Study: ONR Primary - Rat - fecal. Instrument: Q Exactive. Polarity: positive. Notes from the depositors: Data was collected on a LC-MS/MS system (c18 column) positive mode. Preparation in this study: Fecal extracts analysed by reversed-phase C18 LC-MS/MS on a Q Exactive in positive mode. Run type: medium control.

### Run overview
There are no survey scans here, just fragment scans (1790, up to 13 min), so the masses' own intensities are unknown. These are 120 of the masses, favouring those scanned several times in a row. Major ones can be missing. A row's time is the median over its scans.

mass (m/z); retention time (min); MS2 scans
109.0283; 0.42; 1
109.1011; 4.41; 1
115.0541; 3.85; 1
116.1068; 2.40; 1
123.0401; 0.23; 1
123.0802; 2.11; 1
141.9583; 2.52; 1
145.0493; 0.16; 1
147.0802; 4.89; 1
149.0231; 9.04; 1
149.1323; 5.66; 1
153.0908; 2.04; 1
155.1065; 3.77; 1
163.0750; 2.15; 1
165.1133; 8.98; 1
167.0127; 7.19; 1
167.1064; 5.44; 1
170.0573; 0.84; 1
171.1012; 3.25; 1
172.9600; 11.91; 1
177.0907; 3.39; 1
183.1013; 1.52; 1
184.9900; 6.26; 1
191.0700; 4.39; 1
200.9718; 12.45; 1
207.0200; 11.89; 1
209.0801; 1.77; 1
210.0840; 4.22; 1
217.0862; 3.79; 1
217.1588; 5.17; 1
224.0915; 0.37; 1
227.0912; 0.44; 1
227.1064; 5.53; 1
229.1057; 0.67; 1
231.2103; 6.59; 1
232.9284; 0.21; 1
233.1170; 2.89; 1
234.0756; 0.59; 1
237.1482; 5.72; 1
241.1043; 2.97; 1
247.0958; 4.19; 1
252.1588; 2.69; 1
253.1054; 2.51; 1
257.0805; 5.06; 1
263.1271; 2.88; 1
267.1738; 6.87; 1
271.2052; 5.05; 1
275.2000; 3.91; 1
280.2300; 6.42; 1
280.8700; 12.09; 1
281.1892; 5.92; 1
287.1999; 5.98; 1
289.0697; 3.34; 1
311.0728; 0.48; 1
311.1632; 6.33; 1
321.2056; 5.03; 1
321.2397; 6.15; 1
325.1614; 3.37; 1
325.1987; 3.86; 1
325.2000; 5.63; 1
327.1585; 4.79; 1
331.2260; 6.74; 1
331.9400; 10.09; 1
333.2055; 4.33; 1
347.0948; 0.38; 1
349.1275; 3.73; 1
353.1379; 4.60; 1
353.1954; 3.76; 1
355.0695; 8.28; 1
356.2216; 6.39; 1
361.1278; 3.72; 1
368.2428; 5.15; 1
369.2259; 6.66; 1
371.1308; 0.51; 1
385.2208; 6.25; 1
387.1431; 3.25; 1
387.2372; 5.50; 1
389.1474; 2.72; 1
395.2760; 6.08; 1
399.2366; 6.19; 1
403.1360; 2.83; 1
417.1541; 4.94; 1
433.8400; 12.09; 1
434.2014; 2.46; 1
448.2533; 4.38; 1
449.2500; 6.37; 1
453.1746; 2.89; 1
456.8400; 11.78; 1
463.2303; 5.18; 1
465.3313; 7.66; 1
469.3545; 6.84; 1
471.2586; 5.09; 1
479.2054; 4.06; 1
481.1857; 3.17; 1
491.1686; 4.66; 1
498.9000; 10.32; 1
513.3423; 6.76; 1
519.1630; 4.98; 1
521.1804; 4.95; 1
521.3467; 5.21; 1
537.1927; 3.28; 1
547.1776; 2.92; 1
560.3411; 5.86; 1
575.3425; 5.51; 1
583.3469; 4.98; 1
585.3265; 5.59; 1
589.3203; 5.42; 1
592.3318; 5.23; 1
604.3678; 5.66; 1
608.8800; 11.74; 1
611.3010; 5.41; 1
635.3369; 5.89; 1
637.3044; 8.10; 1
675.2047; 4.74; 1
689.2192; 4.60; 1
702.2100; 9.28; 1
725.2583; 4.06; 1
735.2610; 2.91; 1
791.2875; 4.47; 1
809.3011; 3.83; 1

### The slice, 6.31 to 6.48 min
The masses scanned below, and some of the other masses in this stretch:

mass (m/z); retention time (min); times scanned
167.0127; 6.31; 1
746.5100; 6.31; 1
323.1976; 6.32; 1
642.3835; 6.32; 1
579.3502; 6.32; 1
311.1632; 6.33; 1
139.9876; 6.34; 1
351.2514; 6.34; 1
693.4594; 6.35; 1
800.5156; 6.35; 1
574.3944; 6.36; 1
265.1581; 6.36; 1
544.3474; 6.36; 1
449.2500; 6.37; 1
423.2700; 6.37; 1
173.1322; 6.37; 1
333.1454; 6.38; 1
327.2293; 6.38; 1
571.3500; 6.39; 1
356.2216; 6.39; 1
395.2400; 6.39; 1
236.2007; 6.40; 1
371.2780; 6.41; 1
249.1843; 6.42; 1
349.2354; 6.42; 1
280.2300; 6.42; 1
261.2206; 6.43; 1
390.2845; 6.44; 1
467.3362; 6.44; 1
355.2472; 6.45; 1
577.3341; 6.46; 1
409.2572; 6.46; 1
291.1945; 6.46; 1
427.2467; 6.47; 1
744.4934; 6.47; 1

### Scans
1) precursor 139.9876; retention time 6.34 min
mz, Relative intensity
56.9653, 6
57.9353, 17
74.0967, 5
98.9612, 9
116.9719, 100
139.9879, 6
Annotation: Reads as inorganic or metal-containing ion. (p = 0.80)

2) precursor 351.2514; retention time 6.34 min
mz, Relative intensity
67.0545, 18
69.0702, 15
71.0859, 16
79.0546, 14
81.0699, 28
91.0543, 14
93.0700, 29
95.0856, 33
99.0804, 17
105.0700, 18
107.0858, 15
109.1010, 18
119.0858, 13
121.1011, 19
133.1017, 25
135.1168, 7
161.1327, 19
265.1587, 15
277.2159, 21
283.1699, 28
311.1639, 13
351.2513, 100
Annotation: Tentatively the lipid MG 18:3;O (C21H36O5, [M+H-H2O]+). (p = 0.62).
Peak assignments:
  351.2513: precursor
  277.2159: C18H29O2+
  161.1327: C12H17+
  135.1168: C10H15+
  133.1017: C10H13+
  121.1011: C9H13+
  119.0858: C9H11+
  109.1010: C8H13+
  107.0858: C8H11+
  105.0700: C8H9+
  99.0804: C6H11O+
  95.0856: C7H11+
  93.0700: C7H9+
  91.0543: C7H7+
  81.0699: C6H9+
  79.0546: C6H7+
  71.0859: C5H11+
  69.0702: C5H9+
  67.0545: C5H7+

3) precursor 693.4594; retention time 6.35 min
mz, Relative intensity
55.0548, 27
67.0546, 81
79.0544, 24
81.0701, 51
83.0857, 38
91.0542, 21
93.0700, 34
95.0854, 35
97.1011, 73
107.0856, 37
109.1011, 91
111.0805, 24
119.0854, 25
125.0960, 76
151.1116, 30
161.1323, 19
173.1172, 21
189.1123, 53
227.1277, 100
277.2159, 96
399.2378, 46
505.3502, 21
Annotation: Fragments with one fitting formula: 173.1172 C9H17O3+, 161.1323 C12H17+, 151.1116 C10H15O+, 125.0960 C8H13O+, 119.0854 C9H11+, 111.0805 C7H11O+, 109.1011 C8H13+, 107.0856 C8H11+, 97.1011 C7H13+, 95.0854 C7H11+, 93.0700 C7H9+, 91.0542 C7H7+, 83.0857 C6H11+, 81.0701 C6H9+, 79.0544 C6H7+, 67.0546 C5H7+, 55.0548 C4H7+. Possible markers: 91.0542 (benzyl or tropylium). Ranked ion formulas (unconfirmed): C38H66N2O7P+, score 0.19.

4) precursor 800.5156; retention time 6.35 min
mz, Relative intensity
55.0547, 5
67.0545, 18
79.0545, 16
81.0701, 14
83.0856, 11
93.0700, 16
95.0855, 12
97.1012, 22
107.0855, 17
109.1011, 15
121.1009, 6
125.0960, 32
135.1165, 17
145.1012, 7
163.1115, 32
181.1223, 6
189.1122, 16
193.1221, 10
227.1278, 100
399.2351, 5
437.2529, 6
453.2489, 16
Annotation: C42H74NO13+; most likely C42H70O13 as [M+NH4]+. No structure assigned. (p = 0.93).
Peak assignments:
  453.2489: C24H37O8+
  437.2529: C24H37O7+
  227.1278: C12H19O4+
  193.1221: C12H17O2+
  189.1122: C9H17O4+
  181.1223: C11H17O2+
  163.1115: C11H15O+
  145.1012: C11H13+
  135.1165: C10H15+
  125.0960: C8H13O+
  121.1009: C9H13+
  109.1011: C8H13+
  107.0855: C8H11+
  97.1012: C7H13+
  95.0855: C7H11+
  93.0700: C7H9+
  83.0856: C6H11+
  81.0701: C6H9+
  79.0545: C6H7+
  67.0545: C5H7+
  55.0547: C4H7+

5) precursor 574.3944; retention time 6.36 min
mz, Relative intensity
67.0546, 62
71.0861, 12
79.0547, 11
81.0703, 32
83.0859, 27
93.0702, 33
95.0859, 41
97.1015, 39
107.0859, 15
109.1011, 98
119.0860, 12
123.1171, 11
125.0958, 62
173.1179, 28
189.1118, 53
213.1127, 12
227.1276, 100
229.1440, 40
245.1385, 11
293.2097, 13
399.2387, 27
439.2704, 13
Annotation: C30H56NO9+; most likely C30H52O9 as [M+NH4]+. No structure assigned. (p = 0.75).
Peak assignments:
  399.2387: C21H35O7+
  245.1385: C12H21O5+
  229.1440: C12H21O4+
  227.1276: C12H19O4+
  213.1127: C11H17O4+
  189.1118: C9H17O4+
  173.1179: C9H17O3+
  125.0958: C8H13O+
  123.1171: C9H15+
  119.0860: C9H11+
  109.1011: C8H13+
  107.0859: C8H11+
  97.1015: C7H13+
  95.0859: C7H11+
  93.0702: C7H9+
  83.0859: C6H11+
  81.0703: C6H9+
  79.0547: C6H7+
  71.0861: C5H11+
  67.0546: C5H7+

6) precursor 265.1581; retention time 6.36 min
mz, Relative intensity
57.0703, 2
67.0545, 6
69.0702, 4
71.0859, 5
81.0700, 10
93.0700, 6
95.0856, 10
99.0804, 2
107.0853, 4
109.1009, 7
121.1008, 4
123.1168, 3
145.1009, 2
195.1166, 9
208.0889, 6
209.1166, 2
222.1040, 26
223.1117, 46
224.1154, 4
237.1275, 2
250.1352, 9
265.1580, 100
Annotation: Composition C19H21O+; not identified further. (p = 1.00).
Peak assignments:
  265.1580: precursor
  250.1352: C18H18O+•
  223.1117: C16H15O+
  222.1040: C16H14O+•
  208.0889: C15H12O+•
  195.1166: C15H15+
  123.1168: C9H15+
  121.1008: C9H13+
  109.1009: C8H13+
  107.0853: C8H11+
  95.0856: C7H11+
  93.0700: C7H9+
  81.0700: C6H9+
  71.0859: C5H11+
  69.0702: C5H9+
  67.0545: C5H7+

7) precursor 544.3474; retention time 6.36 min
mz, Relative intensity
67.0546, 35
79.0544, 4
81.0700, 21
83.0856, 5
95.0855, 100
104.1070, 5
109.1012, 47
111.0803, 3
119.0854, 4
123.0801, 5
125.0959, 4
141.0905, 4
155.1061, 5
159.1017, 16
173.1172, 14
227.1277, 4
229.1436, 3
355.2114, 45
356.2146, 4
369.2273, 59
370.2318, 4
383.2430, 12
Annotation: C28H50NO9+; most likely C28H46O9 as [M+NH4]+. No structure assigned. (p = 0.98). Class: Glycerolipids.
Peak assignments:
  383.2430: C21H35O6+
  369.2273: C20H33O6+
  355.2114: C19H31O6+
  173.1172: C9H17O3+
  159.1017: C8H15O3+
  155.1061: C9H15O2+
  123.0801: C8H11O+
  119.0854: C9H11+
  109.1012: C8H13+
  95.0855: C7H11+
  83.0856: C6H11+
  81.0700: C6H9+
  79.0544: C6H7+
  67.0546: C5H7+

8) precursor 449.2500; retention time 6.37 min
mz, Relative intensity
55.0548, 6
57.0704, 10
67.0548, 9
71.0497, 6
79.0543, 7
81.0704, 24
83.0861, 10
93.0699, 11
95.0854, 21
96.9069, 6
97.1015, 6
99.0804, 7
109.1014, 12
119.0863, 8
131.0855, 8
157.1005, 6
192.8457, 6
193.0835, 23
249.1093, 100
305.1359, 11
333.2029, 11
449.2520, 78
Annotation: Fragments with one fitting formula: 157.1005 C12H13+, 131.0855 C10H11+, 109.1014 C8H13+, 99.0804 C6H11O+, 97.1015 C7H13+, 95.0854 C7H11+, 93.0699 C7H9+, 83.0861 C6H11+, 81.0704 C6H9+, 79.0543 C6H7+, 71.0497 C4H7O+, 67.0548 C5H7+, 57.0704 C4H9+, 55.0548 C4H7+. Ranked ion formulas (unconfirmed): C23H38NaO7+, score 0.17.

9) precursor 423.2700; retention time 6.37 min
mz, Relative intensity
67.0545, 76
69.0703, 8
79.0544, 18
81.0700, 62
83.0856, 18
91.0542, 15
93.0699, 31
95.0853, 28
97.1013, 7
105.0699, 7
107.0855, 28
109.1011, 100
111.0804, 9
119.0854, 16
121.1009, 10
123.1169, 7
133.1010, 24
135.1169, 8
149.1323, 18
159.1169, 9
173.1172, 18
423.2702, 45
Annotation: Ion formula probably C22H40NaO6+. This ion alone may not settle the call. (p = 0.73).
Peak assignments:
  423.2702: precursor
  173.1172: C9H17O3+
  159.1169: C12H15+
  149.1323: C11H17+
  135.1169: C10H15+
  133.1010: C10H13+
  123.1169: C9H15+
  121.1009: C9H13+
  119.0854: C9H11+
  111.0804: C7H11O+
  109.1011: C8H13+
  107.0855: C8H11+
  105.0699: C8H9+
  97.1013: C7H13+
  95.0853: C7H11+
  93.0699: C7H9+
  91.0542: C7H7+
  83.0856: C6H11+
  81.0700: C6H9+
  79.0544: C6H7+
  69.0703: C5H9+
  67.0545: C5H7+

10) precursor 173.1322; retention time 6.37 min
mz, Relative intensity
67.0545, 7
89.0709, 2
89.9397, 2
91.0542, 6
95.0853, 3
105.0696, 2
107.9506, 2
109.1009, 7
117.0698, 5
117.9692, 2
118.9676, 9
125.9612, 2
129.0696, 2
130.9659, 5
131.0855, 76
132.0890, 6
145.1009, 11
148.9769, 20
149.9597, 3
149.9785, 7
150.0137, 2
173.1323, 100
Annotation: Composition C13H17+; not identified further. (p = 0.99).
Peak assignments:
  173.1323: precursor
  145.1009: C11H13+
  131.0855: C10H11+
  117.0698: C9H9+
  109.1009: C8H13+
  91.0542: C7H7+
  67.0545: C5H7+

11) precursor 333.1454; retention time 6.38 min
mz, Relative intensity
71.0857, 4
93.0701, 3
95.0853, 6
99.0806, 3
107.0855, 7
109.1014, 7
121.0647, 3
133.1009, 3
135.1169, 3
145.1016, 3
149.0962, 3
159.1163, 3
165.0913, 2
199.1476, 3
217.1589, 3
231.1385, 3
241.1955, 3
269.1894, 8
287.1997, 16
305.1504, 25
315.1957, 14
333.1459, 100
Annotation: Ion formula probably C18H17N6O+. This scan alone may not settle the call.

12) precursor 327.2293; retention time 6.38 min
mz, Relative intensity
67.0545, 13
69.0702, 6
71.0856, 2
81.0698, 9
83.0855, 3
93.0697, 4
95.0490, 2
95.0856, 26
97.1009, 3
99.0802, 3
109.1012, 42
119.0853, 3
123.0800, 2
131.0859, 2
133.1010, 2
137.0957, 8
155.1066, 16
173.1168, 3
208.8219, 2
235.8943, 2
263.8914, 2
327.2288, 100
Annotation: Ion formula probably C20H32NaO2+. This ion alone may not settle the call. (p = 0.82).
Peak assignments:
  327.2288: precursor
  155.1066: C9H15O2+
  137.0957: C9H13O+
  133.1010: C10H13+
  131.0859: C10H11+
  123.0800: C8H11O+
  119.0853: C9H11+
  109.1012: C8H13+
  99.0802: C6H11O+
  97.1009: C7H13+
  95.0856: C7H11+
  95.0490: C6H7O+
  93.0697: C7H9+
  83.0855: C6H11+
  81.0698: C6H9+
  71.0856: C5H11+
  69.0702: C5H9+
  67.0545: C5H7+

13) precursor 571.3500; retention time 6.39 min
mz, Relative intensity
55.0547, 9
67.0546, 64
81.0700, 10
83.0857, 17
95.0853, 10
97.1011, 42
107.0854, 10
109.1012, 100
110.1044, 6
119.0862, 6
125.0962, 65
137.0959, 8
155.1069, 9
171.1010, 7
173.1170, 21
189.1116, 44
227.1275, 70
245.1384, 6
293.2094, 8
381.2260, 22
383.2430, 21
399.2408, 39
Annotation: Fragments with one fitting formula: 173.1170 C9H17O3+, 155.1069 C9H15O2+, 137.0959 C9H13O+, 125.0962 C8H13O+, 109.1012 C8H13+, 107.0854 C8H11+, 97.1011 C7H13+, 95.0853 C7H11+, 83.0857 C6H11+, 81.0700 C6H9+, 67.0546 C5H7+, 55.0547 C4H7+. Ranked ion formulas (unconfirmed): C29H52N2O7P+, score 0.21.

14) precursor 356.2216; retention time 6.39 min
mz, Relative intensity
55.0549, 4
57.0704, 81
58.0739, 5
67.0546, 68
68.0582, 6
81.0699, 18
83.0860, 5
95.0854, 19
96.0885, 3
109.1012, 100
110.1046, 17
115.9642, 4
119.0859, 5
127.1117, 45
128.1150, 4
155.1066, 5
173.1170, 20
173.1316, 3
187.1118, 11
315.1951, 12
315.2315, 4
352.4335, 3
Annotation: Ranked ion formulas (unconfirmed): C22H30NO3+, score 0.87. Top candidate: [M+H]+ of C22H29NO3. If C22H30NO3+: assigned product ions: 315.1951 C20H27O3+, 187.1118 C13H15O+, 173.1170 C9H17O3+, 155.1066 C9H15O2+, 127.1117 C8H15O+, 119.0859 C9H11+, 109.1012 C8H13+, 95.0854 C7H11+, 83.0860 C6H11+, 81.0699 C6H9+, 67.0546 C5H7+, 57.0704 C4H9+.

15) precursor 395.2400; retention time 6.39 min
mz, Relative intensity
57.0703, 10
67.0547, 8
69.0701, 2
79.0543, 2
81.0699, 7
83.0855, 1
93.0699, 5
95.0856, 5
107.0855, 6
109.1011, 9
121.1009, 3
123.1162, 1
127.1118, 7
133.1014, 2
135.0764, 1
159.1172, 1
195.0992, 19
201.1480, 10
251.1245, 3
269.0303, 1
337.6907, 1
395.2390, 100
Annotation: Ion formula probably C20H36NaO6+. (p = 0.57).
Peak assignments:
  395.2390: precursor
  251.1245: C12H20NaO4+
  201.1480: C11H21O3+
  195.0992: C9H16NaO3+
  159.1172: C12H15+
  133.1014: C10H13+
  127.1118: C8H15O+
  123.1162: C9H15+
  121.1009: C9H13+
  109.1011: C8H13+
  107.0855: C8H11+
  95.0856: C7H11+
  93.0699: C7H9+
  83.0855: C6H11+
  81.0699: C6H9+
  79.0543: C6H7+
  69.0701: C5H9+
  67.0547: C5H7+
  57.0703: C4H9+

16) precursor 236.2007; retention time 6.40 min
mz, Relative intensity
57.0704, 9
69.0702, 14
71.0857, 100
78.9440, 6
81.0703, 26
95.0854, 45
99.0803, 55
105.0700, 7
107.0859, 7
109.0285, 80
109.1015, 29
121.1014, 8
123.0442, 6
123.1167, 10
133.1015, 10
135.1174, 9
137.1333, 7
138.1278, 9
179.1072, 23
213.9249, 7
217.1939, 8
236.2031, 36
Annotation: Ion formula probably C15H26NO+. (p = 0.86).
Peak assignments:
  236.2031: precursor
  138.1278: C9H16N+
  137.1333: C10H17+
  135.1174: C10H15+
  133.1015: C10H13+
  123.1167: C9H15+
  121.1014: C9H13+
  109.1015: C8H13+
  107.0859: C8H11+
  105.0700: C8H9+
  99.0803: C6H11O+
  95.0854: C7H11+
  81.0703: C6H9+
  71.0857: C5H11+
  69.0702: C5H9+
  57.0704: C4H9+

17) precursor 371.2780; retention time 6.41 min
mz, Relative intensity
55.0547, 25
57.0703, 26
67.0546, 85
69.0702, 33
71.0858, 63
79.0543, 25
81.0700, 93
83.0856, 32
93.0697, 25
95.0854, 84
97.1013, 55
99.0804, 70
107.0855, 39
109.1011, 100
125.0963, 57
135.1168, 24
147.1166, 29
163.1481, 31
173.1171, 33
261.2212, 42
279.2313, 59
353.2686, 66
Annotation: C21H39O5+; most likely C21H38O5 as [M+H]+. No structure assigned. (p = 0.70).
Peak assignments:
  353.2686: C21H37O4+
  279.2313: C18H31O2+
  261.2212: C18H29O+
  173.1171: C9H17O3+
  163.1481: C12H19+
  147.1166: C11H15+
  135.1168: C10H15+
  125.0963: C8H13O+
  109.1011: C8H13+
  107.0855: C8H11+
  99.0804: C6H11O+
  97.1013: C7H13+
  95.0854: C7H11+
  93.0697: C7H9+
  83.0856: C6H11+
  81.0700: C6H9+
  79.0543: C6H7+
  71.0858: C5H11+
  69.0702: C5H9+
  67.0546: C5H7+
  57.0703: C4H9+
  55.0547: C4H7+

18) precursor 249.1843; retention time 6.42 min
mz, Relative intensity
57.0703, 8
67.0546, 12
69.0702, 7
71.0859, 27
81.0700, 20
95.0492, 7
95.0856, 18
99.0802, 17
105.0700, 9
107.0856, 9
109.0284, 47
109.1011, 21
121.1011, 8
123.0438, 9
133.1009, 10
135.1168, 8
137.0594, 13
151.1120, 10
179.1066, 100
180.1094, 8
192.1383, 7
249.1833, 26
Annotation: Composition C16H25O2+; not identified further. (p = 0.99).
Peak assignments:
  249.1833: precursor
  179.1066: C11H15O2+
  151.1120: C10H15O+
  137.0594: C8H9O2+
  135.1168: C10H15+
  133.1009: C10H13+
  123.0438: C7H7O2+
  121.1011: C9H13+
  109.1011: C8H13+
  109.0284: C6H5O2+
  107.0856: C8H11+
  105.0700: C8H9+
  99.0802: C6H11O+
  95.0856: C7H11+
  95.0492: C6H7O+
  81.0700: C6H9+
  71.0859: C5H11+
  69.0702: C5H9+
  67.0546: C5H7+
  57.0703: C4H9+

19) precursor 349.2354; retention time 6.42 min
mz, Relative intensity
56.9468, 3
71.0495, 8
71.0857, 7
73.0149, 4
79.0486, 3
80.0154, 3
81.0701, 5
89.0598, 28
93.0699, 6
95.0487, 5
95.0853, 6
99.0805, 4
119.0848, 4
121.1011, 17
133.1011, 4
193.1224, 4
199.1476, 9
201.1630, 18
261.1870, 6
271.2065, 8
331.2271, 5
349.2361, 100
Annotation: Ion formula probably C21H33O4+. This scan alone may not settle the call. (p = 0.65).
Peak assignments:
  349.2361: precursor
  331.2271: C21H31O3+
  271.2065: C19H27O+
  201.1630: C15H21+
  199.1476: C15H19+
  193.1224: C12H17O2+
  133.1011: C10H13+
  121.1011: C9H13+
  119.0848: C9H11+
  99.0805: C6H11O+
  95.0853: C7H11+
  95.0487: C6H7O+
  93.0699: C7H9+
  81.0701: C6H9+
  71.0857: C5H11+
  71.0495: C4H7O+
Candidates for C21H32O4 [M+H]+, with the chance of each:
  Alfadolone, CC12CC(=O)C3C(CCC4CC(O)CCC43C)C1CCC2C(=O)CO: 16%
  other: 84%

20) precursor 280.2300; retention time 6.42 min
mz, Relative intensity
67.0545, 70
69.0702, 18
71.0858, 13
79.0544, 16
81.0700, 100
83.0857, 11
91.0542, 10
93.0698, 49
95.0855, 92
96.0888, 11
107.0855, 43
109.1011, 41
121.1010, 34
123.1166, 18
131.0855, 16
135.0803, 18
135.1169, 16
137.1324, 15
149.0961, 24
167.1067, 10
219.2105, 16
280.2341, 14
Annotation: Fragments with one fitting formula: 79.0544 C6H7+, 71.0858 C5H11+, 69.0702 C5H9+, 67.0545 C5H7+.

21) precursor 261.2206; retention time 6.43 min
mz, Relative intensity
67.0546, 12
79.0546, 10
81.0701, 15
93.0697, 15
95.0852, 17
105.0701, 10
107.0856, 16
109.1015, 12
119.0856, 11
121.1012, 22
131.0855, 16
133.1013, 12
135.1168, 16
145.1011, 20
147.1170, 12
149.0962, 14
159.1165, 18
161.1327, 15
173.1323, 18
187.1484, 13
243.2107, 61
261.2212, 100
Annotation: Composition C18H29O+; not identified further. (p = 1.00). Class: Fatty Acyls.
Peak assignments:
  261.2212: precursor
  243.2107: C18H27+
  187.1484: C14H19+
  173.1323: C13H17+
  161.1327: C12H17+
  159.1165: C12H15+
  149.0962: C10H13O+
  147.1170: C11H15+
  145.1011: C11H13+
  135.1168: C10H15+
  133.1013: C10H13+
  131.0855: C10H11+
  121.1012: C9H13+
  119.0856: C9H11+
  109.1015: C8H13+
  107.0856: C8H11+
  105.0701: C8H9+
  95.0852: C7H11+
  93.0697: C7H9+
  81.0701: C6H9+
  79.0546: C6H7+
  67.0546: C5H7+

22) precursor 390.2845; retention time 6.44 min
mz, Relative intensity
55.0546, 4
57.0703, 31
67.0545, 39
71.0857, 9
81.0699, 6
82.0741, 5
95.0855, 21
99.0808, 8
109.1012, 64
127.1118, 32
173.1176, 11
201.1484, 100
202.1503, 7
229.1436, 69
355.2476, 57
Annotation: Composition C20H40NO6+; not identified further. (p = 1.00).
Peak assignments:
  355.2476: C20H35O5+
  229.1436: C12H21O4+
  201.1484: C11H21O3+
  173.1176: C9H17O3+
  127.1118: C8H15O+
  109.1012: C8H13+
  99.0808: C6H11O+
  95.0855: C7H11+
  81.0699: C6H9+
  71.0857: C5H11+
  67.0545: C5H7+
  57.0703: C4H9+
  55.0546: C4H7+

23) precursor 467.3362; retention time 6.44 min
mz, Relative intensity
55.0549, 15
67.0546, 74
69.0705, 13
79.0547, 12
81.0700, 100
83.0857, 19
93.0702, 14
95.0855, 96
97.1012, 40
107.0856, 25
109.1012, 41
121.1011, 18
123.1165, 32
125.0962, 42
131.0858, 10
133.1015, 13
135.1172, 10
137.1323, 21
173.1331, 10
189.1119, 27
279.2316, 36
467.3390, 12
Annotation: Composition C27H47O6+; not identified further. (p = 0.97). Class: Fatty Acyls.
Peak assignments:
  467.3390: precursor
  279.2316: C18H31O2+
  189.1119: C9H17O4+
  173.1331: C13H17+
  137.1323: C10H17+
  135.1172: C10H15+
  133.1015: C10H13+
  131.0858: C10H11+
  125.0962: C8H13O+
  123.1165: C9H15+
  121.1011: C9H13+
  109.1012: C8H13+
  107.0856: C8H11+
  97.1012: C7H13+
  95.0855: C7H11+
  93.0702: C7H9+
  83.0857: C6H11+
  81.0700: C6H9+
  79.0547: C6H7+
  69.0705: C5H9+
  67.0546: C5H7+
  55.0549: C4H7+

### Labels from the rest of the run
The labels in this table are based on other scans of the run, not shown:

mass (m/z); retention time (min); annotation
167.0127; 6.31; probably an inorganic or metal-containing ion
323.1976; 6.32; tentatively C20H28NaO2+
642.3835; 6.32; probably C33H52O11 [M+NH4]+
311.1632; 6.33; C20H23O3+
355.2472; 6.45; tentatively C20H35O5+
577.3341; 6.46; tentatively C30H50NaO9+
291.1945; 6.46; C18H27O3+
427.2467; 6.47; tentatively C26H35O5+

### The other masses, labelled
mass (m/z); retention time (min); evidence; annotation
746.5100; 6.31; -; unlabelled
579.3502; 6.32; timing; probably [M+Na]+ of the molecule that gives 574.3944 (C30H52O9)
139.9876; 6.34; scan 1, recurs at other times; probably an inorganic or metal-containing ion (perhaps background, or a peak's tail)
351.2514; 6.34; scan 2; tentatively MG 18:3;O, C21H36O5 [M+H-H2O]+
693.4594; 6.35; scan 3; unlabelled
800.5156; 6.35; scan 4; probably C42H70O13 [M+NH4]+
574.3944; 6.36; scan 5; probably C30H52O9 [M+NH4]+
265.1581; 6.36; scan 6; C19H21O+
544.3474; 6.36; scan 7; probably C28H46O9 [M+NH4]+
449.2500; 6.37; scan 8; unlabelled
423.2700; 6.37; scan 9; tentatively C22H40NaO6+
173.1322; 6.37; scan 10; C13H17+
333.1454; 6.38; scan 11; tentatively C18H17N6O+
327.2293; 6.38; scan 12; tentatively C20H32NaO2+
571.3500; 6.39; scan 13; unlabelled
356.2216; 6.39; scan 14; unlabelled
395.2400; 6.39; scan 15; tentatively C20H36NaO6+
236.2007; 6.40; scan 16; tentatively C15H26NO+
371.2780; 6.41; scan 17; probably C21H38O5 [M+H]+
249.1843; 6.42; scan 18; C16H25O2+
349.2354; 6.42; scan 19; tentatively C21H33O4+
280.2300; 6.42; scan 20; unlabelled
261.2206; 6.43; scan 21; C18H29O+
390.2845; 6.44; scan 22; C20H40NO6+
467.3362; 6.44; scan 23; C27H47O6+
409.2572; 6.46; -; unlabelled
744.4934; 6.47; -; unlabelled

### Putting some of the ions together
- At 6.36 min, 2 masses probably come from one molecule, C30H52O9: 574.3944 [M+NH4]+ and 579.3502 [M+Na]+.